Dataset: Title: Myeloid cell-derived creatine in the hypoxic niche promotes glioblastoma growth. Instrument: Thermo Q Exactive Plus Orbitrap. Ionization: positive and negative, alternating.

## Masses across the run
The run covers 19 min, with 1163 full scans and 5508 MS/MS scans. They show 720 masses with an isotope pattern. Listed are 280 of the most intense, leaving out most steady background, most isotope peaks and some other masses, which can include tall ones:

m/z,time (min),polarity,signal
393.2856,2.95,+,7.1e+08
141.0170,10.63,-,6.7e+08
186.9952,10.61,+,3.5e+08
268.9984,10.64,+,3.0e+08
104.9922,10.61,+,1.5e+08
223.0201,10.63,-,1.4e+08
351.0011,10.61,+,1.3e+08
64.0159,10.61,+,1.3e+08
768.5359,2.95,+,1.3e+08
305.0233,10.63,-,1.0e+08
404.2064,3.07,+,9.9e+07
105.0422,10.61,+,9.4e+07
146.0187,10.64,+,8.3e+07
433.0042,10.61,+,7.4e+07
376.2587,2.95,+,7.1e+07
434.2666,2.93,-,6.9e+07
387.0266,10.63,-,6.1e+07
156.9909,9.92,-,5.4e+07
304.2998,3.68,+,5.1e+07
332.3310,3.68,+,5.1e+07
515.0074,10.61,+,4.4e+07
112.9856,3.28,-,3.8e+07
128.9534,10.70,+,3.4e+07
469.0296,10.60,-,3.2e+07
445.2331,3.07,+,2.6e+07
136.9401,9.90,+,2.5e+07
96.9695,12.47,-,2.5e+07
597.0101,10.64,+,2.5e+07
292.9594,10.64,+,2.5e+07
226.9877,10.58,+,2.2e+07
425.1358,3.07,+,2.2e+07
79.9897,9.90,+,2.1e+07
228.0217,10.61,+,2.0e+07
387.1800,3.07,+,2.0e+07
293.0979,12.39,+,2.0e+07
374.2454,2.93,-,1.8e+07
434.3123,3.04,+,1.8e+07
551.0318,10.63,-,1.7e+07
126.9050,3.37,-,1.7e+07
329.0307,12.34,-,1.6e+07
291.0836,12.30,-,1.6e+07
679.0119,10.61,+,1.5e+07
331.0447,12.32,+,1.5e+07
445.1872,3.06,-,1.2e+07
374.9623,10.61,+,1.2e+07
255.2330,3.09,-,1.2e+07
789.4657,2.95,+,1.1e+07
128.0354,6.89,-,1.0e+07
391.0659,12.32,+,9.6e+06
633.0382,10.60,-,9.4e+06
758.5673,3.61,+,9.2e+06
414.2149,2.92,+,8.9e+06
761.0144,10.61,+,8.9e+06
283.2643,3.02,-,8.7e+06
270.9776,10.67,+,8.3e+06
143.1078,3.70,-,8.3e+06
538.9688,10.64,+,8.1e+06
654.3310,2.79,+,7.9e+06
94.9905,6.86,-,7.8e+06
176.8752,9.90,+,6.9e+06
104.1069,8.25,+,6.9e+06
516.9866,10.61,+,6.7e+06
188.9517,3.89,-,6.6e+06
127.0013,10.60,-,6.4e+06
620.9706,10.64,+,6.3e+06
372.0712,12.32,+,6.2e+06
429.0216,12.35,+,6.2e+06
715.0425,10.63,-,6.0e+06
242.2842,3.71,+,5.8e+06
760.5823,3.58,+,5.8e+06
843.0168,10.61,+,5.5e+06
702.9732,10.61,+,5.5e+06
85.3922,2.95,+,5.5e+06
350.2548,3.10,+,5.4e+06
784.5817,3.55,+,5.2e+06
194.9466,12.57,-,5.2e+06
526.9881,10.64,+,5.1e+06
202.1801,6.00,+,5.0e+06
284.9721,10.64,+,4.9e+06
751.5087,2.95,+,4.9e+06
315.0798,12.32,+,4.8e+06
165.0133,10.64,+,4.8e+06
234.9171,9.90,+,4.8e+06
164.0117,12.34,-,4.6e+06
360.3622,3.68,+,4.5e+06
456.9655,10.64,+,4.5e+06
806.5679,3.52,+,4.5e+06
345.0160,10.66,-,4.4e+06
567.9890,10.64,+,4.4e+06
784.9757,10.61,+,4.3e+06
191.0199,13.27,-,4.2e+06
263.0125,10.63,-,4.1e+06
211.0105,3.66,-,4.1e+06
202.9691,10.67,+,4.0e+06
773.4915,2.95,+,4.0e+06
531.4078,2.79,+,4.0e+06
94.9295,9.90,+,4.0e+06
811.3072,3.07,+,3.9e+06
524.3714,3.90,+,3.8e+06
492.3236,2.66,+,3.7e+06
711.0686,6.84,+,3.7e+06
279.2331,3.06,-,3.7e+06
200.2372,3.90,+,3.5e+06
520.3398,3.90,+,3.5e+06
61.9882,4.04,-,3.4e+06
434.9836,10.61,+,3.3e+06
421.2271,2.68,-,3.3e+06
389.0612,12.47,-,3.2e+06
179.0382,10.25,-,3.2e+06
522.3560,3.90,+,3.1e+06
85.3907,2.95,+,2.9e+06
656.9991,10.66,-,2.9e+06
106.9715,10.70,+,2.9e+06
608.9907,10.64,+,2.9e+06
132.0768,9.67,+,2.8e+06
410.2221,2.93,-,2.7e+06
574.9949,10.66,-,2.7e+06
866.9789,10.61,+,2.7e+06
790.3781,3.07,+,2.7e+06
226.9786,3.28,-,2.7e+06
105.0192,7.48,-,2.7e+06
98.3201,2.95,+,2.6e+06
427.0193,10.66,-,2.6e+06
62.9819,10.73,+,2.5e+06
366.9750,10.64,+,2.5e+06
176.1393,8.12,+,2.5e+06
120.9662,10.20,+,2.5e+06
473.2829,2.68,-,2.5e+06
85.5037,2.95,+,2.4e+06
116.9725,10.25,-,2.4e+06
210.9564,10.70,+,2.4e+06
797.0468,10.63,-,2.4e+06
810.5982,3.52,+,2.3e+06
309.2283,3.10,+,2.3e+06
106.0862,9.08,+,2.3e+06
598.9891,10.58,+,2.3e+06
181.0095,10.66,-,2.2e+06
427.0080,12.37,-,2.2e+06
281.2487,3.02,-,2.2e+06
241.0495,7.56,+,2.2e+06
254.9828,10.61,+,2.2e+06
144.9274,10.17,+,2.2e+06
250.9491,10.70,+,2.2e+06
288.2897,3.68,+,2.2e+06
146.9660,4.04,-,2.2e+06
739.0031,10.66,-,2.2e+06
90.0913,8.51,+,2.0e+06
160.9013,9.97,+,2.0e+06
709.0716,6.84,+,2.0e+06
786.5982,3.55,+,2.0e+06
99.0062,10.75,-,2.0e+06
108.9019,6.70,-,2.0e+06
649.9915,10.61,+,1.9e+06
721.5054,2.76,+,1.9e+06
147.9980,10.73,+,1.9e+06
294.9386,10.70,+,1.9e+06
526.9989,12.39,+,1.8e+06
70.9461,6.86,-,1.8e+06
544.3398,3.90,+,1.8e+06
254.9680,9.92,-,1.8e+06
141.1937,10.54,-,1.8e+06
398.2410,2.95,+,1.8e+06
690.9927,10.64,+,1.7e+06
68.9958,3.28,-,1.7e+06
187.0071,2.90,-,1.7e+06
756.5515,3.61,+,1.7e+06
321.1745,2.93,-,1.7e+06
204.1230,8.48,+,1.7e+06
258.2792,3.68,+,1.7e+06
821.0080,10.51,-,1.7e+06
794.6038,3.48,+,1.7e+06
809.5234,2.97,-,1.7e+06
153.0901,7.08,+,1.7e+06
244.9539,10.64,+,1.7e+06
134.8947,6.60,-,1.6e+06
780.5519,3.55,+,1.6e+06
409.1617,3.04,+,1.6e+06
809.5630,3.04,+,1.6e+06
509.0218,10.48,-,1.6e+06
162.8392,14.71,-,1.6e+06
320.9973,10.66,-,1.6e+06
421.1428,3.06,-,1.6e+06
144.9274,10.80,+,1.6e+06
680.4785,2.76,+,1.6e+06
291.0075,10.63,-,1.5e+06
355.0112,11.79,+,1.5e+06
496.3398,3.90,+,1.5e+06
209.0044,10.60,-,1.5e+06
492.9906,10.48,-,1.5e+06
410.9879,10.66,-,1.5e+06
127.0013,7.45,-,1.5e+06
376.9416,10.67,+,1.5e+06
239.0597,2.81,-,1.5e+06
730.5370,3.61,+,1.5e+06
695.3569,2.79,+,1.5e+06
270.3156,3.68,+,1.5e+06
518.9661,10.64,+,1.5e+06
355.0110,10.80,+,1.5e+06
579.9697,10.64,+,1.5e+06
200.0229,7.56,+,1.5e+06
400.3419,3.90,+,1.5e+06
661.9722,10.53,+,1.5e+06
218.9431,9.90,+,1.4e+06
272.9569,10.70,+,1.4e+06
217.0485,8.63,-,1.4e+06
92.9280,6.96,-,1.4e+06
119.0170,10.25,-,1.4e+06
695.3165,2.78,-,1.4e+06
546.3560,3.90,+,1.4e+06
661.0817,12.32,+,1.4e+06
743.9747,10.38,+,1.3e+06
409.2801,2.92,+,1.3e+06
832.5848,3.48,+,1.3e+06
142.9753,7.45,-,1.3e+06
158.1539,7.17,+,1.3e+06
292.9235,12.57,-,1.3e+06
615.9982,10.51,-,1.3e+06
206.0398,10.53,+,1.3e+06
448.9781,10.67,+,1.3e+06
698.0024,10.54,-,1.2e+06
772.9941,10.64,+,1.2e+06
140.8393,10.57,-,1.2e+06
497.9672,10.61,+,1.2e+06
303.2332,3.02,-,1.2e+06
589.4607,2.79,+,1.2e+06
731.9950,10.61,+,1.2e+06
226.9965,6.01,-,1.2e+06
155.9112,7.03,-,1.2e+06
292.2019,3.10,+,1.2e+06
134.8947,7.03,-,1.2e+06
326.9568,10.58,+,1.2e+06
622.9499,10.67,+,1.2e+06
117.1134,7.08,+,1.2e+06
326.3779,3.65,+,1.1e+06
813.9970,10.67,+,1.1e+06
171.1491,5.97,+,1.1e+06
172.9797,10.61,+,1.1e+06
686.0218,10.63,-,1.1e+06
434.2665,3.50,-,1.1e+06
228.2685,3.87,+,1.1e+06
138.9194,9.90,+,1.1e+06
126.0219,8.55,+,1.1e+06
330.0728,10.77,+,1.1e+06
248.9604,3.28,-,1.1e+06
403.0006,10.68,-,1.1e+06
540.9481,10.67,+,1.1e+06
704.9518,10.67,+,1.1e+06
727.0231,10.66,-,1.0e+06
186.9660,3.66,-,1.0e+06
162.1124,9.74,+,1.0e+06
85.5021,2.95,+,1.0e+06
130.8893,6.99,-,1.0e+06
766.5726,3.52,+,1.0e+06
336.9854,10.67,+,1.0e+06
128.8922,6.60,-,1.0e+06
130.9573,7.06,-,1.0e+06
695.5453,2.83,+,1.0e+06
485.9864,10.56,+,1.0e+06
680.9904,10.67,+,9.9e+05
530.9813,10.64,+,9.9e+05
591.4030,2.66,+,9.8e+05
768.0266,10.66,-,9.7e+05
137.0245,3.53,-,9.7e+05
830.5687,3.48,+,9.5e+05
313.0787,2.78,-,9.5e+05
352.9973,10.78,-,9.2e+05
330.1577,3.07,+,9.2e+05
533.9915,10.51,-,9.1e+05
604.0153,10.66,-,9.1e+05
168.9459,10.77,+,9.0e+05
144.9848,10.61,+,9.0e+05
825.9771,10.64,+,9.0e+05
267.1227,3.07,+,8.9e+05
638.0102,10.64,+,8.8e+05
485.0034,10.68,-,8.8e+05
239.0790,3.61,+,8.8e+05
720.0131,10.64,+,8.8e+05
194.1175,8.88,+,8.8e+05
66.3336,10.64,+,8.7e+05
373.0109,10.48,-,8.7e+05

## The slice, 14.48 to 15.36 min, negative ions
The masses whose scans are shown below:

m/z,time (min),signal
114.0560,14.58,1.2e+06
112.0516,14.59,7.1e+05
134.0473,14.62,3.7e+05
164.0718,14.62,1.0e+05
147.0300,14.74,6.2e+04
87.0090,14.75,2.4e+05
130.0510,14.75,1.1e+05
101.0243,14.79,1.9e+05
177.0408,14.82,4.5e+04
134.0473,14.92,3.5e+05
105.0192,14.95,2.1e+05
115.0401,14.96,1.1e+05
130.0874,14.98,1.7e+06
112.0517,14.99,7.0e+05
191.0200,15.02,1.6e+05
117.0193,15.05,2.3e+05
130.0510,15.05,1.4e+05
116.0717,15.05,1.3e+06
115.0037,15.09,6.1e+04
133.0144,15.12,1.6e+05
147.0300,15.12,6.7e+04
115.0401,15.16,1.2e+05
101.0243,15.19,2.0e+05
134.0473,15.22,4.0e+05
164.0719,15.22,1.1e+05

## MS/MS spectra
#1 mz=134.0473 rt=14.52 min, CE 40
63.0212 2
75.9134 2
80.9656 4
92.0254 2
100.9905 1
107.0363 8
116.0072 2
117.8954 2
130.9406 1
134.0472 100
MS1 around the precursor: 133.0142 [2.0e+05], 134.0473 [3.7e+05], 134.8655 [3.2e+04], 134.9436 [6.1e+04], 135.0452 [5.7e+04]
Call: Composition C5H4N5-; not identified further.

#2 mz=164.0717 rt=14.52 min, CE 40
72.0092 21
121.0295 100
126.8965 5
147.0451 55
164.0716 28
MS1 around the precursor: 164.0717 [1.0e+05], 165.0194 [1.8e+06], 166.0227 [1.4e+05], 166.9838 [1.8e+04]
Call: [M-H]- of C9H11NO2; best candidate, uncertain: Phenylalanine, NC(Cc1ccccc1)C(=O)O.
Chance of each structure for C9H11NO2 [M-H]-: 0.54 Phenylalanine, NC(Cc1ccccc1)C(=O)O | 0.46 other
Peak formulas, by exact mass: 164.0716 = C9H10NO2- (precursor) | 147.0451 = C9H7O2- (NH3 lost) | 121.0295 = C7H5O2- (C2H5N lost) | 72.0092 = C2H2NO2- (C7H8 lost)

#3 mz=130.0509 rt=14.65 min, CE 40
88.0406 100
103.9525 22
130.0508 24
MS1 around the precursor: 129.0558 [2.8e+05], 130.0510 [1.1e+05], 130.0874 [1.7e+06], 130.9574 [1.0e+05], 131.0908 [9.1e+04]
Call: [M-H]- of C5H9NO3; best candidate, uncertain: N-acetylalanine, CC(=O)NC(C)C(=O)O. This scan alone may not settle the call. The spectrum may be mixed.
Chance of each structure for C5H9NO3 [M-H]-: 0.60 N-acetylalanine, CC(=O)NC(C)C(=O)O | 0.40 other
Peak formulas, by exact mass: 130.0508 = C5H8NO3- (precursor) | 88.0406 = C3H6NO2- (C2H2O lost)

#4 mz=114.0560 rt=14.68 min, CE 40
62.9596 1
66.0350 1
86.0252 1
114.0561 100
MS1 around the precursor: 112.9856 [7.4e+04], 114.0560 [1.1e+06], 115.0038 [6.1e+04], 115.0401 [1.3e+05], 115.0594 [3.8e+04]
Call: Likely formula C5H9NO2 ([M-H]-, ion C5H8NO2-).
Peak formulas, by exact mass: 114.0561 = C5H8NO2- (precursor) | 86.0252 = C3H4NO2- (C2H4 lost) | 66.0350 = C4H4N- (CH4O2 lost)

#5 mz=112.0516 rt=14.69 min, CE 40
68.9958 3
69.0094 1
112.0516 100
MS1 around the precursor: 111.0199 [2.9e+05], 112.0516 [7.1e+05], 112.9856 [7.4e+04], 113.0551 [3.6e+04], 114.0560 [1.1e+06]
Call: Likely formula C4H7N3O ([M-H]-, ion C4H6N3O-).

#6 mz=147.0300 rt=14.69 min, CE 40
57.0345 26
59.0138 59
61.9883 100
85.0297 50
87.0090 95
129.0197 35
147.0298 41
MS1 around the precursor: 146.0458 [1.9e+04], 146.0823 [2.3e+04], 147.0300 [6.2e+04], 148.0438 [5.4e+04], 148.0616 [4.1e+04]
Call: Composition C5H7O5-; not identified further.
Peak formulas, by exact mass: 147.0298 = C5H7O5- (precursor) | 129.0197 = C5H5O4- (H2O lost) | 87.0090 = C3H3O3- (C2H4O2 lost) | 85.0297 = C4H5O2- (CH2O3 lost) | 59.0138 = C2H3O2- (C3H4O3 lost) | 57.0345 = C3H5O- (C2H2O4 lost)

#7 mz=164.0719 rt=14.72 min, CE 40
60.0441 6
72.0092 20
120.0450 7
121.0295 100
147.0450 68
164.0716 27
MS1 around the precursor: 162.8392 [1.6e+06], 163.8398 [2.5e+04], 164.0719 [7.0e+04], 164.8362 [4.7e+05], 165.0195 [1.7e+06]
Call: [M-H]- of C9H11NO2; best candidate, uncertain: Phenylalanine, NC(Cc1ccccc1)C(=O)O.
Chance of each structure for C9H11NO2 [M-H]-: 0.54 Phenylalanine, NC(Cc1ccccc1)C(=O)O | 0.46 other
Peak formulas, by exact mass: 164.0716 = C9H10NO2- (precursor) | 147.0450 = C9H7O2- (NH3 lost) | 121.0295 = C7H5O2- (C2H5N lost) | 120.0450 = C7H6NO- (C2H4O lost) | 72.0092 = C2H2NO2- (C7H8 lost)

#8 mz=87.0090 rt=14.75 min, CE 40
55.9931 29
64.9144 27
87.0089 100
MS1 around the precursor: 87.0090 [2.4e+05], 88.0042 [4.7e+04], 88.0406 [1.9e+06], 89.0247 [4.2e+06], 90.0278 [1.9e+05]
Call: Tentative composition C3H3O3-. Another ion of the same compound would help confirm this.

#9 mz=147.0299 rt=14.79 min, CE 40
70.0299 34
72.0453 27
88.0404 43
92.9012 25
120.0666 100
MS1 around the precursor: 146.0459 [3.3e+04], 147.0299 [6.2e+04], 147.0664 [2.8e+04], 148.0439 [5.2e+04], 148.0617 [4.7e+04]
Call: Composition C5H7O5-; not identified further. This scan alone may not settle the call. Some main peaks are unassigned, so the spectrum may be mixed.

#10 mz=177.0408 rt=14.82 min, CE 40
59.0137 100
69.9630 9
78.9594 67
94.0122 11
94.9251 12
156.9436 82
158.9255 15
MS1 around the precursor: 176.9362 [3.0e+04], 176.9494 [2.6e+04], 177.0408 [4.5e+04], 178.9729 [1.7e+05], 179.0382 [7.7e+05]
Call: Tentative composition C6H9O6-. Some main peaks are unassigned, so the spectrum may be mixed. The spectrum may be mixed.

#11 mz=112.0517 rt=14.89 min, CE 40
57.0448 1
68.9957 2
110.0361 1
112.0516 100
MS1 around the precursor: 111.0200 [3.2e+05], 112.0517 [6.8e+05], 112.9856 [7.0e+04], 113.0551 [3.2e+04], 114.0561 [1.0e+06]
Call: Likely formula C4H7N3O ([M-H]-, ion C4H6N3O-).

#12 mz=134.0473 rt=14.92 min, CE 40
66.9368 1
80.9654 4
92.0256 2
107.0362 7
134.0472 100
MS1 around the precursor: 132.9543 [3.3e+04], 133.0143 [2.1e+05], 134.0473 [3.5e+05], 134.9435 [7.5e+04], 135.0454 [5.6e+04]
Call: Composition C5H4N5-; not identified further.
Peak formulas, by exact mass: 134.0472 = C5H4N5- (precursor) | 107.0362 = C4H3N4- (HCN lost) | 92.0256 = C4H2N3- (CH2N2 lost)

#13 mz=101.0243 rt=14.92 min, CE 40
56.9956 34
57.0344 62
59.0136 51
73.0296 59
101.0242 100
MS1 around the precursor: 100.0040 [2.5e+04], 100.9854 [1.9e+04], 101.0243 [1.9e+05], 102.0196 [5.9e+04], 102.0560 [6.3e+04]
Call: Likely formula C4H6O3 ([M-H]-, ion C4H5O3-).
Peak formulas, by exact mass: 101.0242 = C4H5O3- (precursor) | 73.0296 = C3H5O2- (CO lost) | 59.0136 = C2H3O2- (C2H2O lost) | 57.0344 = C3H5O- (CO2 lost)

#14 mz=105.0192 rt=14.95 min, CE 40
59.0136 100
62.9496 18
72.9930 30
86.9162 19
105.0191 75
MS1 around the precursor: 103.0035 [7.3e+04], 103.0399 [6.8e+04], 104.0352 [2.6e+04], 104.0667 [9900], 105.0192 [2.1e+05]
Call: Composition C3H5O4-; not identified further.
Peak formulas, by exact mass: 105.0191 = C3H5O4- (precursor) | 72.9930 = C2HO3- (CH4O lost) | 59.0136 = C2H3O2- (CH2O2 lost)

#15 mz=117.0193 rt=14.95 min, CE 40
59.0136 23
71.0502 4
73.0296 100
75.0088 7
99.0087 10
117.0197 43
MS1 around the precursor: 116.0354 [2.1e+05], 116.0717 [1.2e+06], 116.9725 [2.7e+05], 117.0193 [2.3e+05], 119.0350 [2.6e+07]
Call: Composition C4H5O4-; not identified further.
Peak formulas, by exact mass: 117.0197 = C4H5O4- (precursor) | 99.0087 = C4H3O3- (H2O lost) | 75.0088 = C2H3O3- (C2H2O lost) | 73.0296 = C3H5O2- (CO2 lost) | 59.0136 = C2H3O2- (C2H2O2 lost)

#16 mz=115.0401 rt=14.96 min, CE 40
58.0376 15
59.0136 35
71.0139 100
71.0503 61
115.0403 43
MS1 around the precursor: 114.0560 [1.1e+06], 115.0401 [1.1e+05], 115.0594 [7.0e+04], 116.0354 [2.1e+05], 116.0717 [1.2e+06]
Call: Likely formula C5H8O3 ([M-H]-, ion C5H7O3-).
Chance of each structure for C5H8O3 [M-H]-: 0.22 5-oxopentanoate, O=CCCCC(=O)O | 0.78 other
Peak formulas, by exact mass: 115.0403 = C5H7O3- (precursor) | 71.0503 = C4H7O- (CO2 lost) | 71.0139 = C3H3O2- (C2H4O lost) | 59.0136 = C2H3O2- (C3H4O lost)

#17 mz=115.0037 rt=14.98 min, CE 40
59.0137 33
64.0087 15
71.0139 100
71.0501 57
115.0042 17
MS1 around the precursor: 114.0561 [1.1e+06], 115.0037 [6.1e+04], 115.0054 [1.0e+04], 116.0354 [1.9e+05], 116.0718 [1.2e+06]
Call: Composition C4H3O4-; not identified further.
Peak formulas, by exact mass: 115.0042 = C4H3O4- (precursor) | 71.0139 = C3H3O2- (CO2 lost) | 59.0137 = C2H3O2- (C2O2 lost)

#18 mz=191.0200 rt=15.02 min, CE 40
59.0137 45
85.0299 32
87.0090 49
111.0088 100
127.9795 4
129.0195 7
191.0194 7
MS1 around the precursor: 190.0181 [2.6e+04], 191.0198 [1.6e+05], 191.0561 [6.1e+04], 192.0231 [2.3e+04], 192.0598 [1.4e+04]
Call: [M-H]-, C6H8O7, O=C(O)CC(O)(CC(=O)O)C(=O)O, Citric acid [level 2].
Peak formulas, by exact mass: 191.0194 = C6H7O7- (precursor) | 129.0195 = C5H5O4- (CH2O3 lost) | 111.0088 = C5H3O3- (CH4O4 lost) | 87.0090 = C3H3O3- | 85.0299 = C4H5O2- | 59.0137 = C2H3O2- acetate or sugar cross-ring ion

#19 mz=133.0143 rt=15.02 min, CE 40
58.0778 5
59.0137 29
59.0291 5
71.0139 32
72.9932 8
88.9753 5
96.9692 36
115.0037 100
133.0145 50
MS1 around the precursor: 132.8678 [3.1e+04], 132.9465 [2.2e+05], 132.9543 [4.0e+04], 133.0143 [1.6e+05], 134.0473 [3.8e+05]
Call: Composition C4H5O5-; not identified further.
Peak formulas, by exact mass: 133.0145 = C4H5O5- (precursor) | 115.0037 = C4H3O4- (H2O lost) | 72.9932 = C2HO3- (C2H4O2 lost) | 71.0139 = C3H3O2- (CH2O3 lost) | 59.0137 = C2H3O2- (C2H2O3 lost)

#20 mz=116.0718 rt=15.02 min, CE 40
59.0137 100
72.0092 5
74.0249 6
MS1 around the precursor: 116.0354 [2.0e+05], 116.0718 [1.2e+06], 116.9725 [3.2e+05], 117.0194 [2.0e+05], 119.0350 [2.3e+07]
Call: Composition C5H10NO2-; not identified further.
Peak formulas, by exact mass: 74.0249 = C2H4NO2- (C3H6 lost) | 72.0092 = C2H2NO2- (C3H8 lost) | 59.0137 = C2H3O2- (C3H7N lost)

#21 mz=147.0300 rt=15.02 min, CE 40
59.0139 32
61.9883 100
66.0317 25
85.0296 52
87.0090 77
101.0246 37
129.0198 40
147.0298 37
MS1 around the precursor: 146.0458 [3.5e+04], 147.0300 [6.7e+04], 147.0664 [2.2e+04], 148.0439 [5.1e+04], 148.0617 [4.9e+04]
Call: Composition C5H7O5-; not identified further.
Peak formulas, by exact mass: 147.0298 = C5H7O5- (precursor) | 129.0198 = C5H5O4- (H2O lost) | 101.0246 = C4H5O3- (CH2O2 lost) | 87.0090 = C3H3O3- (C2H4O2 lost) | 85.0296 = C4H5O2- (CH2O3 lost) | 59.0139 = C2H3O2- (C3H4O3 lost)

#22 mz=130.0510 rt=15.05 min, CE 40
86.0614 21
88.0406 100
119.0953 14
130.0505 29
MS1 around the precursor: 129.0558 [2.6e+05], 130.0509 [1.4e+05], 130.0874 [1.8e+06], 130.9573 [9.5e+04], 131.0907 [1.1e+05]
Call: Likely formula C5H9NO3 ([M-H]-, ion C5H8NO3-). The spectrum may be mixed.
Chance of each structure for C5H9NO3 [M-H]-: 0.26 2-(1-hydroxyethenylamino)propanoic acid, C=C(O)NC(C)C(=O)O | 0.13 N-acetylalanine, CC(=O)NC(C)C(=O)O | 0.13 N-Acetyl-beta-alanine, CC(=O)NCCC(=O)O | 0.10 2-[acetyl(methyl)amino]acetic acid, CC(=O)N(C)CC(=O)O | 0.38 other
Peak formulas, by exact mass: 130.0505 = C5H8NO3- (precursor) | 88.0406 = C3H6NO2- (C2H2O lost) | 86.0614 = C4H8NO- (CO2 lost)

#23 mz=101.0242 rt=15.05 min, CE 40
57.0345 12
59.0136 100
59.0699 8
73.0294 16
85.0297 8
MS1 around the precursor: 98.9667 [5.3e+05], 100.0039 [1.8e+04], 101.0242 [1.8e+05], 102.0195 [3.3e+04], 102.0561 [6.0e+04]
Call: Likely formula C4H6O3 ([M-H]-, ion C4H5O3-).
Chance of each structure for C4H6O3 [M-H]-: 0.20 Acetic anhydride, CC(=O)OC(C)=O | 0.17 3,4-dihydroxybut-3-en-2-one, CC(=O)C(O)=CO | 0.04 Methyl pyruvate, COC(=O)C(C)=O | 0.59 other
Peak formulas, by exact mass: 73.0294 = C3H5O2- (CO lost) | 59.0136 = C2H3O2- (C2H2O lost) | 57.0345 = C3H5O- (CO2 lost)

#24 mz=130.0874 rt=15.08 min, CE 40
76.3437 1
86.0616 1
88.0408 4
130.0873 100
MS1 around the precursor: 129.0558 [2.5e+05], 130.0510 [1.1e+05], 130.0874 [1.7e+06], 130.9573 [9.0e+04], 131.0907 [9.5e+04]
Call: Composition C6H12NO2-; not identified further.
Peak formulas, by exact mass: 130.0873 = C6H12NO2- (precursor) | 88.0408 = C3H6NO2- (C3H6 lost) | 86.0616 = C4H8NO- (C2H4O lost)

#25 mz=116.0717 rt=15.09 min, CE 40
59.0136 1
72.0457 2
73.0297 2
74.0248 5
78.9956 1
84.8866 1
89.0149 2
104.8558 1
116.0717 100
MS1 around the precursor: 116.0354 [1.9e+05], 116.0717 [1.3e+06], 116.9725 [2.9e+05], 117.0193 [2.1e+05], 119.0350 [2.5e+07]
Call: Composition C5H10NO2-; not identified further. This scan alone may not settle the call.
Peak formulas, by exact mass: 116.0717 = C5H10NO2- (precursor) | 74.0248 = C2H4NO2- (C3H6 lost) | 73.0297 = C3H5O2- (C2H5N lost) | 72.0457 = C3H6NO- (C2H4O lost) | 59.0136 = C2H3O2- (C3H7N lost)

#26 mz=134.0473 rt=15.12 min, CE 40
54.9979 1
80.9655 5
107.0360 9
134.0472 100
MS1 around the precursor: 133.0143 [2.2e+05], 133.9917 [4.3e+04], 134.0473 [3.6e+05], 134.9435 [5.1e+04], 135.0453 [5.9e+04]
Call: Composition C5H4N5-; not identified further.
Peak formulas, by exact mass: 134.0472 = C5H4N5- (precursor) | 107.0360 = C4H3N4- (HCN lost)

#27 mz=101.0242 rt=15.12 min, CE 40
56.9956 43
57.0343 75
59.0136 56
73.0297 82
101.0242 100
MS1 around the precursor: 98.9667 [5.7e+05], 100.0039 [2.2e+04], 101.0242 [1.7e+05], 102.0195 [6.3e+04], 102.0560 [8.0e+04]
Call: Likely formula C4H6O3 ([M-H]-, ion C4H5O3-).
Peak formulas, by exact mass: 101.0242 = C4H5O3- (precursor) | 73.0297 = C3H5O2- (CO lost) | 59.0136 = C2H3O2- (C2H2O lost) | 57.0343 = C3H5O- (CO2 lost)

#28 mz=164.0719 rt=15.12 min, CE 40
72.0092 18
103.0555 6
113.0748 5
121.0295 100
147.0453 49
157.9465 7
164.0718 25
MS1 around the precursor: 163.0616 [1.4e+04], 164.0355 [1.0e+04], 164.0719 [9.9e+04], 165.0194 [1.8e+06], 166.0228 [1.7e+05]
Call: [M-H]- of C9H11NO2; best candidate, uncertain: Phenylalanine, NC(Cc1ccccc1)C(=O)O.
Chance of each structure for C9H11NO2 [M-H]-: 0.54 Phenylalanine, NC(Cc1ccccc1)C(=O)O | 0.46 other
Peak formulas, by exact mass: 164.0718 = C9H10NO2- (precursor) | 147.0453 = C9H7O2- (NH3 lost) | 121.0295 = C7H5O2- (C2H5N lost) | 103.0555 = C8H7- (CH3NO2 lost) | 72.0092 = C2H2NO2- (C7H8 lost)

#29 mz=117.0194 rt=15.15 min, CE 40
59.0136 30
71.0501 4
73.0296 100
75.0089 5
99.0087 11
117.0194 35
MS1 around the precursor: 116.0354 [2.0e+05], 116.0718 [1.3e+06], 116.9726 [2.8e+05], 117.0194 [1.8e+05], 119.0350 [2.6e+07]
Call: Composition C4H5O4-; not identified further.
Peak formulas, by exact mass: 117.0194 = C4H5O4- (precursor) | 99.0087 = C4H3O3- (H2O lost) | 75.0089 = C2H3O3- (C2H2O lost) | 73.0296 = C3H5O2- (CO2 lost) | 59.0136 = C2H3O2- (C2H2O2 lost)

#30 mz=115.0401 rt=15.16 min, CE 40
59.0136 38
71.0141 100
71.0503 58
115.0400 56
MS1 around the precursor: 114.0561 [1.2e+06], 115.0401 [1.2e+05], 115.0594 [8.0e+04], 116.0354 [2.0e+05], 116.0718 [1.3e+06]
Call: Likely formula C5H8O3 ([M-H]-, ion C5H7O3-).
Chance of each structure for C5H8O3 [M-H]-: 0.22 5-oxopentanoate, O=CCCCC(=O)O | 0.78 other
Peak formulas, by exact mass: 115.0400 = C5H7O3- (precursor) | 71.0503 = C4H7O- (CO2 lost) | 71.0141 = C3H3O2- (C2H4O lost) | 59.0136 = C2H3O2- (C3H4O lost)

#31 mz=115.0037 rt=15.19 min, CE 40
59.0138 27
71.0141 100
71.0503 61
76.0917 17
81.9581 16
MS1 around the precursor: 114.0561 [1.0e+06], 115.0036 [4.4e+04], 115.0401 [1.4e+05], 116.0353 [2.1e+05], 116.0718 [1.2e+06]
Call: Composition C4H3O4-; not identified further.
Peak formulas, by exact mass: 71.0141 = C3H3O2- (CO2 lost) | 59.0138 = C2H3O2- (C2O2 lost)

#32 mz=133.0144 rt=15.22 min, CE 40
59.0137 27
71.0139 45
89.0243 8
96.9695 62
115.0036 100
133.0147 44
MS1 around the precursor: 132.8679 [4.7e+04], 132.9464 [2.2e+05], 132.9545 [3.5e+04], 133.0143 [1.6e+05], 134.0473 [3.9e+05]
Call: Composition C4H5O5-; not identified further.
Peak formulas, by exact mass: 133.0147 = C4H5O5- (precursor) | 115.0036 = C4H3O4- (H2O lost) | 89.0243 = C3H5O3- (CO2 lost) | 71.0139 = C3H3O2- (CH2O3 lost) | 59.0137 = C2H3O2- (C2H2O3 lost)

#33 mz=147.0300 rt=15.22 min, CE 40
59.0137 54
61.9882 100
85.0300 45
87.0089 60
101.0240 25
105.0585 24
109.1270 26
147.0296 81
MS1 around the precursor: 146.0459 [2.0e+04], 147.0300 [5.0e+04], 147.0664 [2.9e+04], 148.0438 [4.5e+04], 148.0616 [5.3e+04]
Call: Composition C5H7O5-; not identified further.
Peak formulas, by exact mass: 147.0296 = C5H7O5- (precursor) | 101.0240 = C4H5O3- (CH2O2 lost) | 87.0089 = C3H3O3- (C2H4O2 lost) | 85.0300 = C4H5O2- (CH2O3 lost) | 59.0137 = C2H3O2- (C3H4O3 lost)

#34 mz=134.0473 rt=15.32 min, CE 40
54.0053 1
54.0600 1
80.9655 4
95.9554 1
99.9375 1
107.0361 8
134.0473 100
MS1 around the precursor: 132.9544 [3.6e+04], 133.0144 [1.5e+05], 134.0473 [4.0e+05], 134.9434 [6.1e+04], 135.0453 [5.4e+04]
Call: Composition C5H4N5-; not identified further.
Peak formulas, by exact mass: 134.0473 = C5H4N5- (precursor) | 107.0361 = C4H3N4- (HCN lost)

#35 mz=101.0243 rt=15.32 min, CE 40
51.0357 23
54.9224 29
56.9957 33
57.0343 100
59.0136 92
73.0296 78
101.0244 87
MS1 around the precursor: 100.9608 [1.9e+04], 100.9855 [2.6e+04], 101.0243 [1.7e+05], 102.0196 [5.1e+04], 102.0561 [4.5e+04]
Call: Likely formula C4H6O3 ([M-H]-, ion C4H5O3-).
Peak formulas, by exact mass: 101.0244 = C4H5O3- (precursor) | 73.0296 = C3H5O2- (CO lost) | 59.0136 = C2H3O2- (C2H2O lost) | 57.0343 = C3H5O- (CO2 lost)

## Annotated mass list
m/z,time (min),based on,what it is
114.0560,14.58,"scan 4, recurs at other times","probably C5H9NO2 [M-H]- (perhaps background, or a peak's tail)"
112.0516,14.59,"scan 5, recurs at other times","probably C4H7N3O [M-H]- (perhaps background, or a peak's tail)"
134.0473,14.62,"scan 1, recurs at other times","probably C5H4N5- (perhaps background, or a peak's tail)"
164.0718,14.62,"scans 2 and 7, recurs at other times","tentatively Phenylalanine, C9H11NO2 [M-H]- (perhaps background, or a peak's tail)"
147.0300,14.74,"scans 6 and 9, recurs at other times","C5H7O5- (perhaps background, or a peak's tail)"
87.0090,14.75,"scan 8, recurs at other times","tentatively C3H3O3- (perhaps background, or a peak's tail)"
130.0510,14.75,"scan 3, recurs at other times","tentatively N-acetylalanine, C5H9NO3 [M-H]- (the spectrum may be mixed) (perhaps background, or a peak's tail)"
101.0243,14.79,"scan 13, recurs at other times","probably C4H6O3 [M-H]- (perhaps background, or a peak's tail)"
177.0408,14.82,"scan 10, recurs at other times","tentatively C6H9O6- (the spectrum may be mixed) (perhaps background, or a peak's tail)"
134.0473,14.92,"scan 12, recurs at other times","C5H4N5- (perhaps background, or a peak's tail)"
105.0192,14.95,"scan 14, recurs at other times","C3H5O4- (perhaps background, or a peak's tail)"
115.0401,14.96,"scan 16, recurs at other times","probably C5H8O3 [M-H]- (perhaps background, or a peak's tail)"
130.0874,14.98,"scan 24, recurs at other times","C6H12NO2- (perhaps background, or a peak's tail)"
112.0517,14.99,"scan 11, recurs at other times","probably C4H7N3O [M-H]- (perhaps background, or a peak's tail)"
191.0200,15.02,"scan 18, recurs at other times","putatively Citric acid, C6H8O7 [M-H]- (perhaps background, or a peak's tail)"
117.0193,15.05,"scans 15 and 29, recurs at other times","C4H5O4- (perhaps background, or a peak's tail)"
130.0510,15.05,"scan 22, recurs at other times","probably C5H9NO3 [M-H]- (the spectrum may be mixed) (perhaps background, or a peak's tail)"
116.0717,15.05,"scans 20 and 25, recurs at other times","C5H10NO2- (perhaps background, or a peak's tail)"
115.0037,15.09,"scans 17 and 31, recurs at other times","C4H3O4- (perhaps background, or a peak's tail)"
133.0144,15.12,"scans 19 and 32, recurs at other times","C4H5O5- (perhaps background, or a peak's tail)"
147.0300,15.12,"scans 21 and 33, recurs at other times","C5H7O5- (perhaps background, or a peak's tail)"
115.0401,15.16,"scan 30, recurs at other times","probably C5H8O3 [M-H]- (perhaps background, or a peak's tail)"
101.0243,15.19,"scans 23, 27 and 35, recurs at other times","probably C4H6O3 [M-H]- (perhaps background, or a peak's tail)"
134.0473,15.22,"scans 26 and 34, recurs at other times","C5H4N5- (perhaps background, or a peak's tail)"
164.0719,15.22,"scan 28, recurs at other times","tentatively Phenylalanine, C9H11NO2 [M-H]- (perhaps background, or a peak's tail)"